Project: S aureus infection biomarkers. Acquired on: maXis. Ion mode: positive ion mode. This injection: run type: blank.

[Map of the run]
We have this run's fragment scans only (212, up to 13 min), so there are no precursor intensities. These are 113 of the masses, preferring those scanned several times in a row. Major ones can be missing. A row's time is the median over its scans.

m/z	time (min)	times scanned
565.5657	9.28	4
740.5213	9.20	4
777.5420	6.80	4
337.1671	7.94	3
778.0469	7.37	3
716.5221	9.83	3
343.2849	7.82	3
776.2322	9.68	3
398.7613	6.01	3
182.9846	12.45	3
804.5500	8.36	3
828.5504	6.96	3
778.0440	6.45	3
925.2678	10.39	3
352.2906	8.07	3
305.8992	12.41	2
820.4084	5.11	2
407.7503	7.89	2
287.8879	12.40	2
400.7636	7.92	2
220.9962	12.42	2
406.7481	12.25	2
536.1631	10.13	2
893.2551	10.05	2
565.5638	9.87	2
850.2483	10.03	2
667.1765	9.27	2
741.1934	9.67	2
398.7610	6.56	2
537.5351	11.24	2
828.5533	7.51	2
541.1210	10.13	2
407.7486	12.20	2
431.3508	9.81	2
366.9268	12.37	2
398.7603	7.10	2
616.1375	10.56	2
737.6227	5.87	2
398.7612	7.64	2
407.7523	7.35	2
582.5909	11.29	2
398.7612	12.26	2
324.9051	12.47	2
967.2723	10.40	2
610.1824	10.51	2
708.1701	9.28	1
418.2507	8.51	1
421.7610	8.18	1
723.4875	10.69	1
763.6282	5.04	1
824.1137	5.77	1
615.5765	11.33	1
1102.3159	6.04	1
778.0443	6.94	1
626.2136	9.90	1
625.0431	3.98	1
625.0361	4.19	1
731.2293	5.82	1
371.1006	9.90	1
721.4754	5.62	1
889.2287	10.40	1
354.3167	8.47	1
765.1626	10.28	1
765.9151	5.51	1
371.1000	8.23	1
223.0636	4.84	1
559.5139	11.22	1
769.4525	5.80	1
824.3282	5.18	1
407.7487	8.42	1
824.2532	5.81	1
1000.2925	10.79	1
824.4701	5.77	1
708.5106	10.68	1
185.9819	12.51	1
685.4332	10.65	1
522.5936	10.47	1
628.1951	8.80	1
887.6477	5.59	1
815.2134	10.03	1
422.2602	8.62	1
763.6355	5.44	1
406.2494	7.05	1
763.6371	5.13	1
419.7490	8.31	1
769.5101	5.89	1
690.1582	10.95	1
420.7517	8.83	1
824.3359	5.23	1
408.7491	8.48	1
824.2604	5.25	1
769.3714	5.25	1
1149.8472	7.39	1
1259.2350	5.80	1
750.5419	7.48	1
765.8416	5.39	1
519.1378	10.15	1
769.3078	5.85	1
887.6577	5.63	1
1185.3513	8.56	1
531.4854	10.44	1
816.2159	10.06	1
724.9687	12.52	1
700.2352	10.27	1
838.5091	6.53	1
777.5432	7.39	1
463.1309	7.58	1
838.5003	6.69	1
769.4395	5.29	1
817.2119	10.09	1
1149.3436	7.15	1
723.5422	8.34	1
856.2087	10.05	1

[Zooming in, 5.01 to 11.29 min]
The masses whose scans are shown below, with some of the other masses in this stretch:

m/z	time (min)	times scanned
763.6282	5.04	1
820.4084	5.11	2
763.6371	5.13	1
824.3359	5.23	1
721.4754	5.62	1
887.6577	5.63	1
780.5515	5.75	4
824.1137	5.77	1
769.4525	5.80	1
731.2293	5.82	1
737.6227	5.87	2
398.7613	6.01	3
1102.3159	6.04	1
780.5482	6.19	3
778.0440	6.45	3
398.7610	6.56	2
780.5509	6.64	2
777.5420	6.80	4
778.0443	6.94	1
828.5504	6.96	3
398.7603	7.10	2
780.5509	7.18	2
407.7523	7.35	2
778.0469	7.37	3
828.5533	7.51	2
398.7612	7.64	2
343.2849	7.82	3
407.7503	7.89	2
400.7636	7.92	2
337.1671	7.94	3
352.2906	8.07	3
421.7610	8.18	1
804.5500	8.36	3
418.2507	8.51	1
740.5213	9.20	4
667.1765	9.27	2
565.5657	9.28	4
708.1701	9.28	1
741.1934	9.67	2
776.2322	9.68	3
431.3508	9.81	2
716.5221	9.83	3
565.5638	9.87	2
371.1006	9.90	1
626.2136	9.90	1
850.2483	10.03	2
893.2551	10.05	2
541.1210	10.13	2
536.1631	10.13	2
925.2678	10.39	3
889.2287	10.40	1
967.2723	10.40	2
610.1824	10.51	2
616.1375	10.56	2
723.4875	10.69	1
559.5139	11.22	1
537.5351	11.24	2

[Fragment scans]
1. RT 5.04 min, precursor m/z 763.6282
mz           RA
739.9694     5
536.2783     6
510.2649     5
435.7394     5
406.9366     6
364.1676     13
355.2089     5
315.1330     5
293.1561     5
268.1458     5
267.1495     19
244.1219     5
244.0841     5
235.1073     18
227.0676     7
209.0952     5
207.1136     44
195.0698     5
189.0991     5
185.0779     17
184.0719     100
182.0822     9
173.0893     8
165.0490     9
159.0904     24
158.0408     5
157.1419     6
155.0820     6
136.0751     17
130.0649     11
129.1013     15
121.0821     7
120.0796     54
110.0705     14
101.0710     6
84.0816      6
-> Small ions: 130.0649 C9H8N+, 101.0710 C4H9N2O+, 84.0816 C5H10N+. No confident formula. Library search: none.

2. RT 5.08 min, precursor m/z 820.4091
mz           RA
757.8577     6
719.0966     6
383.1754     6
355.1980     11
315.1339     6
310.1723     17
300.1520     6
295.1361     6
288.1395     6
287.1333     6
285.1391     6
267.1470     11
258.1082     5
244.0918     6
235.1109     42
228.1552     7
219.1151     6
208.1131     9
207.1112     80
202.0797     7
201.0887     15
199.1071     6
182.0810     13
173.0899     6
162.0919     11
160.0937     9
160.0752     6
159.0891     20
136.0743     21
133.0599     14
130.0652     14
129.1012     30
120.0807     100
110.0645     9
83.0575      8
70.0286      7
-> Small ions: 130.0652 C9H8N+, 120.0807 C8H10N+, 70.0286 C3H4NO+. Possible markers: 120.0807 (phenylalanine immonium). No confident formula. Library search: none.

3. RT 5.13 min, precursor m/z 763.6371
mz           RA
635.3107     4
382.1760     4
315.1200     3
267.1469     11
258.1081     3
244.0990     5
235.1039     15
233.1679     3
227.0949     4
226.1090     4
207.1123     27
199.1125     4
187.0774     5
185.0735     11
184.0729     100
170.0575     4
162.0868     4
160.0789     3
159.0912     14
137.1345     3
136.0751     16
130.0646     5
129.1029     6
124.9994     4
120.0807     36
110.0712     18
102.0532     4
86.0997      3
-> Small ions: 129.1029 C6H13N2O+, 120.0807 C8H10N+. Possible markers: 120.0807 (phenylalanine immonium). No confident formula. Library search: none.

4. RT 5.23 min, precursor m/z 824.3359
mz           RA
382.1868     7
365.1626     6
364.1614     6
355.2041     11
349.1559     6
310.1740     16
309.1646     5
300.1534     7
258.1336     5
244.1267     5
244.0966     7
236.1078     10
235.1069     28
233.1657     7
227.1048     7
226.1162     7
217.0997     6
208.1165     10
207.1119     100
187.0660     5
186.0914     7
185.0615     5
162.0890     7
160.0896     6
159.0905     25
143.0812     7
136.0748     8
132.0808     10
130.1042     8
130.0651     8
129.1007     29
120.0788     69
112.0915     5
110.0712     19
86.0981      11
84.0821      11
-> Small ions: 132.0808 C9H10N+, 130.0651 C9H8N+. No confident formula. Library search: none.

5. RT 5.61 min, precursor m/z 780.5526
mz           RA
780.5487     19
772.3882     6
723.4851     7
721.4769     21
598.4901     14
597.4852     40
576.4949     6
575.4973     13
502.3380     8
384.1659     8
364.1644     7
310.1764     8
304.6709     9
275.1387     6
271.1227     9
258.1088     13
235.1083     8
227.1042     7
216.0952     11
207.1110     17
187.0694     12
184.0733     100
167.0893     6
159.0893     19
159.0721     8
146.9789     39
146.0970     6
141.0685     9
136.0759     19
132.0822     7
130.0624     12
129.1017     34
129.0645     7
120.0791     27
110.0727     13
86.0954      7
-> Precursor loses C3H9N to 721.4769. Fragment formulas: 721.4769 C41H70O8P+, 120.0791 C8H10N+. Best ion formula, uncertain: C44H79NO8P+.

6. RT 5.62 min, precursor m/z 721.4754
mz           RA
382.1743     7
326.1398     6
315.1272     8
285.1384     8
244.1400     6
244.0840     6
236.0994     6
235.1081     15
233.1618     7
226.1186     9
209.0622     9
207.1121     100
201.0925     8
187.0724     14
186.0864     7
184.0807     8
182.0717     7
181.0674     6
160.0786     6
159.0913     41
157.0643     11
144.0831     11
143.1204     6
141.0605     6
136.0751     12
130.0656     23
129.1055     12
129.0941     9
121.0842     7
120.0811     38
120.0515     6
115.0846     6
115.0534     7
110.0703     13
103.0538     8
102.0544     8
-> Small ions: 130.0656 C9H8N+, 120.0811 C8H10N+, 115.0846 C5H11N2O+, 102.0544 C4H8NO2+. Possible markers: 130.0656 (indole methylene), 120.0811 (phenylalanine immonium). No confident formula. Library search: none.

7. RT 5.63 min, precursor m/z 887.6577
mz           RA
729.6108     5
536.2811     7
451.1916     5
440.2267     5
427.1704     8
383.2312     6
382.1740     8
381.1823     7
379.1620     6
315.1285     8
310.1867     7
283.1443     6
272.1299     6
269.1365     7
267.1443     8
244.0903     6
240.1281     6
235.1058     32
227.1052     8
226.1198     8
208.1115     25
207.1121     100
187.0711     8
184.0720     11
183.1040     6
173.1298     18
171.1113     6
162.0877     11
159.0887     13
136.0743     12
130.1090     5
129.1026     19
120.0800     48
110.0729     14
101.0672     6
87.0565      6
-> Best ion formula, uncertain: C48H91N2O12+. This ion alone may not settle the call.

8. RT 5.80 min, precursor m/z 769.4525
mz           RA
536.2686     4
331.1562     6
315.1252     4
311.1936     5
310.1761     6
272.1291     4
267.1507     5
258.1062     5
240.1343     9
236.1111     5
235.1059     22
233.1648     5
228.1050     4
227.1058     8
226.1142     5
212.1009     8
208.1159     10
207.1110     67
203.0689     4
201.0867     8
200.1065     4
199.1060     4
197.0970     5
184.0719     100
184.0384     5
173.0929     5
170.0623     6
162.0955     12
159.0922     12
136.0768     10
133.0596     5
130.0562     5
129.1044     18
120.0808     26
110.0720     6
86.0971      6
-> Small ions: 120.0808 C8H10N+, 86.0971 C5H12N+. Possible markers: 120.0808 (phenylalanine immonium). No confident formula. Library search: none.

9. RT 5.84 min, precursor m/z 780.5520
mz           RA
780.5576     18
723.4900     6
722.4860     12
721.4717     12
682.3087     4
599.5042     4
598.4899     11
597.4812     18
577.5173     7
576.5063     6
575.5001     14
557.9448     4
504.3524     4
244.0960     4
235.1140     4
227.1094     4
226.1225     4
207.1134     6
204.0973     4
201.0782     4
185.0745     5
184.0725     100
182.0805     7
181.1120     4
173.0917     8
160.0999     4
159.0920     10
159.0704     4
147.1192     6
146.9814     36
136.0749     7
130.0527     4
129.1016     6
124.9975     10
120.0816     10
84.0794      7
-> Precursor loses C3H9N to 721.4717. Fragment formulas: 721.4717 C39H71NaO8P+, 146.9814 C2H5NaO4P+. Best ion formula, uncertain: C42H80NNaO8P+.

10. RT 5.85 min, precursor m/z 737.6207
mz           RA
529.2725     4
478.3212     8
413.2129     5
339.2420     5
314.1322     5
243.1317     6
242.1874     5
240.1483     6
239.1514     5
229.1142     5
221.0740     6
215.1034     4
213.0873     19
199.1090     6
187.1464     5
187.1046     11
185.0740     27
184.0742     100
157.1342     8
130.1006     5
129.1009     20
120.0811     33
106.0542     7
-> Small ions: 157.1342 C8H17N2O+, 120.0811 C8H10N+. Possible markers: 120.0811 (phenylalanine immonium). No confident formula. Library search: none.

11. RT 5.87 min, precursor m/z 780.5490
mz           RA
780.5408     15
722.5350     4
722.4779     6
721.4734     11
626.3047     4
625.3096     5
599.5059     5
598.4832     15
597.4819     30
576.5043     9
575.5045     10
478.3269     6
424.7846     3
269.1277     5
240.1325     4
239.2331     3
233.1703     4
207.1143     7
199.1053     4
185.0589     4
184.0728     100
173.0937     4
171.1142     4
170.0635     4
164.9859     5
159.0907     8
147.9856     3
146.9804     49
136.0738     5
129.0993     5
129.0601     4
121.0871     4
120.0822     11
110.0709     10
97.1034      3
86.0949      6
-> Precursor loses C3H9N to 721.4734. Assigned ions: 721.4734 C39H71NaO8P+, 146.9804 C2H5NaO4P+, 86.0949 C5H12N+. Best ion formula, uncertain: C42H80NNaO8P+.

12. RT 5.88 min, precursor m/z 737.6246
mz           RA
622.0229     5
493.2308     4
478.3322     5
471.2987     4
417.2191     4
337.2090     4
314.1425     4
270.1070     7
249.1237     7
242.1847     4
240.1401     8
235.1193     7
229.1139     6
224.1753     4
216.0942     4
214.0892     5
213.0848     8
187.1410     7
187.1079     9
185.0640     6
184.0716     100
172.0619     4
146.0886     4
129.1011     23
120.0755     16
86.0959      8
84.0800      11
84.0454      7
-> Small ions: 86.0959 C5H12N+, 84.0800 C5H10N+, 84.0454 C4H6NO+. No confident formula. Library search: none.

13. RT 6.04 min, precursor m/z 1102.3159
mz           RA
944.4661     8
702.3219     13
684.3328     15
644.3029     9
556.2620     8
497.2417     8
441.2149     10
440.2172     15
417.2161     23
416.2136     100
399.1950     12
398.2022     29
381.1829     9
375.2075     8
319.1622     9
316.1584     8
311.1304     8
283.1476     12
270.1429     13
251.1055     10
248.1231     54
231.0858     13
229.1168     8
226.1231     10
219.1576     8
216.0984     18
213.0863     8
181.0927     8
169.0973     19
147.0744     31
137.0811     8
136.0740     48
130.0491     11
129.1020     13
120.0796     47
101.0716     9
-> Small ions: 147.0744 C5H11N2O3+, 101.0716 C4H9N2O+. No confident formula. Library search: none.

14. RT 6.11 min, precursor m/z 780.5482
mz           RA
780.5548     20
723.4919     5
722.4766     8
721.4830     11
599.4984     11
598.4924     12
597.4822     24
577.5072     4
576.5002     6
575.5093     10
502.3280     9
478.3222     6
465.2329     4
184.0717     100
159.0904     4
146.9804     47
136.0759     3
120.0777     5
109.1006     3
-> Assigned ions: 722.4766 C38H70NNaO8P+, 478.3222 C22H50NNaO6P+, 146.9804 C2H5NaO4P+. Best ion formula, uncertain: C42H80NNaO8P+.

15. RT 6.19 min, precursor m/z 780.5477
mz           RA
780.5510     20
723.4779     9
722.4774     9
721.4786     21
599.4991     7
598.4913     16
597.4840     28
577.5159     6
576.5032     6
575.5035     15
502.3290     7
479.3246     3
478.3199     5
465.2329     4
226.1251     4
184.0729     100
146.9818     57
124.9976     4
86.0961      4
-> Assigned ions: 722.4774 C38H70NNaO8P+, 721.4786 C39H71NaO8P+, 146.9818 C2H5NaO4P+, 86.0961 C5H12N+. Best ion formula, uncertain: C42H80NNaO8P+.

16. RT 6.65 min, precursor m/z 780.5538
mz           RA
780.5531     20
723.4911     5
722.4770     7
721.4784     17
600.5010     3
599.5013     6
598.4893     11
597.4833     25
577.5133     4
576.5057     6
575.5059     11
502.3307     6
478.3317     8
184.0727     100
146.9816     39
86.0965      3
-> Precursor loses C3H9N to 721.4784. Peaks explained: 721.4784 C39H71NaO8P+, 575.5059 C37H67O4+, 146.9816 C2H5NaO4P+. Best ion formula, uncertain: C42H80NNaO8P+. Likely class: Glycerophospholipids.

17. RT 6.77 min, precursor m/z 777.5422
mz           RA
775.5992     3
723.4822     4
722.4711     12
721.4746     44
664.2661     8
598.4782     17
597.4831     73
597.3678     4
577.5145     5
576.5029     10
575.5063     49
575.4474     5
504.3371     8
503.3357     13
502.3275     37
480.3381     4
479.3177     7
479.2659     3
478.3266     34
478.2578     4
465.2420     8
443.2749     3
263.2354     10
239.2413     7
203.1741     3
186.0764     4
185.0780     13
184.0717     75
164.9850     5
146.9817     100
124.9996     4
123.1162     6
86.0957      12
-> Precursor loses C4H8 to 721.4746, C6H12O6 to 597.4831. Small ions: 86.0957 C5H12N+. No confident formula. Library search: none.

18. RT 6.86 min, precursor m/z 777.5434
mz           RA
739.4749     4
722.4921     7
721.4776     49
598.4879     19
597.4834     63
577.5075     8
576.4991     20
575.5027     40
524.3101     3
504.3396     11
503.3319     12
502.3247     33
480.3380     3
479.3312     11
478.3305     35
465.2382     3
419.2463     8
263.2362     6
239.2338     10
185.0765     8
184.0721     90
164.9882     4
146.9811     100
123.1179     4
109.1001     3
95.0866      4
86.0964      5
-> Precursor loses C4H8 to 721.4776, C6H12O6 to 597.4834. No confident formula. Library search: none.

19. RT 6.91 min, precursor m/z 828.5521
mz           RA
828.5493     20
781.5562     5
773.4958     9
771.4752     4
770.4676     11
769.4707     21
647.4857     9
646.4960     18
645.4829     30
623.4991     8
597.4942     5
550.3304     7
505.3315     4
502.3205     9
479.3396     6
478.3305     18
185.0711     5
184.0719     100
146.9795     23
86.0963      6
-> Fragment formulas: 770.4676 C42H70NNaO8P+, 769.4707 C43H71NaO8P+, 86.0963 C5H12N+. Best ion formula, uncertain: C46H80NNaO8P+. Likely class: Glycerophospholipids.

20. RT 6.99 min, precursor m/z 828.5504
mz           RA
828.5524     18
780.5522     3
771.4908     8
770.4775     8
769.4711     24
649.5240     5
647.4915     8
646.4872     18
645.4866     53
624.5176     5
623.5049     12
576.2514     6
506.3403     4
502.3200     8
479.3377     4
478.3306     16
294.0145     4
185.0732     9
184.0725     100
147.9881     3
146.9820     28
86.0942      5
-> Precursor loses C3H9N to 769.4711. Fragment formulas: 770.4775 C42H70NNaO8P+, 769.4711 C43H71NaO8P+, 623.5049 C41H67O4+. Best ion formula, uncertain: C46H80NNaO8P+. Likely class: Glycerophospholipids.

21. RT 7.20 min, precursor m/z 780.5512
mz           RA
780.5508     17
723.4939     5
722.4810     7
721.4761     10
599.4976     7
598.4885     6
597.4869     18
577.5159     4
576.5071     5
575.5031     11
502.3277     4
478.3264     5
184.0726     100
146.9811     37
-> Precursor loses C3H9N to 721.4761. Best ion formula, uncertain: C42H80NNaO8P+.

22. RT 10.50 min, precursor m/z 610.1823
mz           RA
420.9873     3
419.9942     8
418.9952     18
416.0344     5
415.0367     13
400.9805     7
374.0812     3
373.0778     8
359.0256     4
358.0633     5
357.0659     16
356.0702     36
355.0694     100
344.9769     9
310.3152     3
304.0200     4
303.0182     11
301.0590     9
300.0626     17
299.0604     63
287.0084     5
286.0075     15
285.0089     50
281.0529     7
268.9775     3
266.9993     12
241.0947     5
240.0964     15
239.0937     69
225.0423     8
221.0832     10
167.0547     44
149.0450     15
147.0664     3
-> Likely siloxane background ion.

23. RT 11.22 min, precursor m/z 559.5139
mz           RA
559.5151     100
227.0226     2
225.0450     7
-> The ion is C34H68N2NaO2+. This ion alone may not settle the call.

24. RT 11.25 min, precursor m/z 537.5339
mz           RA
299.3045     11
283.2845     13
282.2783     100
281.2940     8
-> Assigned ions: 299.3045 C18H39N2O+, 282.2783 C18H36NO+. Tentatively N-[2-(hexadecanoylamino)ethyl]hexadecanamide, CCCCCCCCCCCCCCCC(=O)NCCNC(=O)CCCCCCCCCCCCCCC or a related isomer (C34H68N2O2, [M+H]+). Likely class: Fatty Acyls.

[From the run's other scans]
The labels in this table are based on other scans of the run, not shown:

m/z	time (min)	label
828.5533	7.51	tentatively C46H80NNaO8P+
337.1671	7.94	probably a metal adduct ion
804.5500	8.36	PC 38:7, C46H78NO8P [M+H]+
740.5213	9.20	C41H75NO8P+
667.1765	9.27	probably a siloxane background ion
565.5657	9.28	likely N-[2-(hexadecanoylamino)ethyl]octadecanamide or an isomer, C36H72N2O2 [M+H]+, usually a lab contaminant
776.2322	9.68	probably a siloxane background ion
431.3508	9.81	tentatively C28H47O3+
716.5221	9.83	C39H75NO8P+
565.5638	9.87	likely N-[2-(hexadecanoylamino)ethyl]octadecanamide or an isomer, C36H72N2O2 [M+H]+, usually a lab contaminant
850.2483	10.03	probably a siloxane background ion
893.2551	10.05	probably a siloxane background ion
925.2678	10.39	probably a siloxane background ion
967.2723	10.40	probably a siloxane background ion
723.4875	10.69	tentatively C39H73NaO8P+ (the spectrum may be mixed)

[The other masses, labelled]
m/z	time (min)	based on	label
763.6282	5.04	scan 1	not assigned
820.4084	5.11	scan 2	not assigned
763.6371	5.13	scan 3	not assigned
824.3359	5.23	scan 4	not assigned
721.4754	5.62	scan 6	not assigned
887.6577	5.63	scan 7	tentatively C48H91N2O12+
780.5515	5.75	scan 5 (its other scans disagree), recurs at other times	tentatively C44H79NO8P+ (perhaps background, or a peak's tail)
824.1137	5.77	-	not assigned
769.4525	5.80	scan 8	not assigned
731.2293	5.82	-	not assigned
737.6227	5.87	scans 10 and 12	not assigned
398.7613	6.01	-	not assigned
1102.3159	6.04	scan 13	not assigned
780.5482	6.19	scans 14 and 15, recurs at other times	tentatively C42H80NNaO8P+ (perhaps background, or a peak's tail)
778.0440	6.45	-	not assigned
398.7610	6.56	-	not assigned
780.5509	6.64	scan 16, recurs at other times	tentatively C42H80NNaO8P+ (perhaps background, or a peak's tail)
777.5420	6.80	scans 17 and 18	not assigned
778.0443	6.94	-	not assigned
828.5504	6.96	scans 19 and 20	tentatively C46H80NNaO8P+
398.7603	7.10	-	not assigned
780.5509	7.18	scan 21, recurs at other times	tentatively C42H80NNaO8P+ (perhaps background, or a peak's tail)
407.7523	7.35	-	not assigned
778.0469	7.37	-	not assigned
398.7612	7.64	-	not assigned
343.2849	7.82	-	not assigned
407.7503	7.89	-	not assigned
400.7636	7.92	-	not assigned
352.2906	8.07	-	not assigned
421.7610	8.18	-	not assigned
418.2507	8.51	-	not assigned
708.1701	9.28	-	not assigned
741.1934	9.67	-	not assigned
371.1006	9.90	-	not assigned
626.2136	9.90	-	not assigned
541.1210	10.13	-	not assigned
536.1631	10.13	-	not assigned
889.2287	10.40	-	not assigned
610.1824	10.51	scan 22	probably a siloxane background ion
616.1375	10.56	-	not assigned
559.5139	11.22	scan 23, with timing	probably [M+Na]+ of the molecule that gives 537.5351 (tentatively N-[2-(hexadecanoylamino)ethyl]hexadecanamide or an isomer), usually a lab contaminant
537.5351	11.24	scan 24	tentatively N-[2-(hexadecanoylamino)ethyl]hexadecanamide or an isomer, C34H68N2O2 [M+H]+, usually a lab contaminant

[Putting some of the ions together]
- At 11.24 min, 2 masses probably come from one molecule, tentatively N-[2-(hexadecanoylamino)ethyl]hexadecanamide or an isomer (C34H68N2O2), usually a lab contaminant: 537.5351 [M+H]+ and 559.5139 [M+Na]+.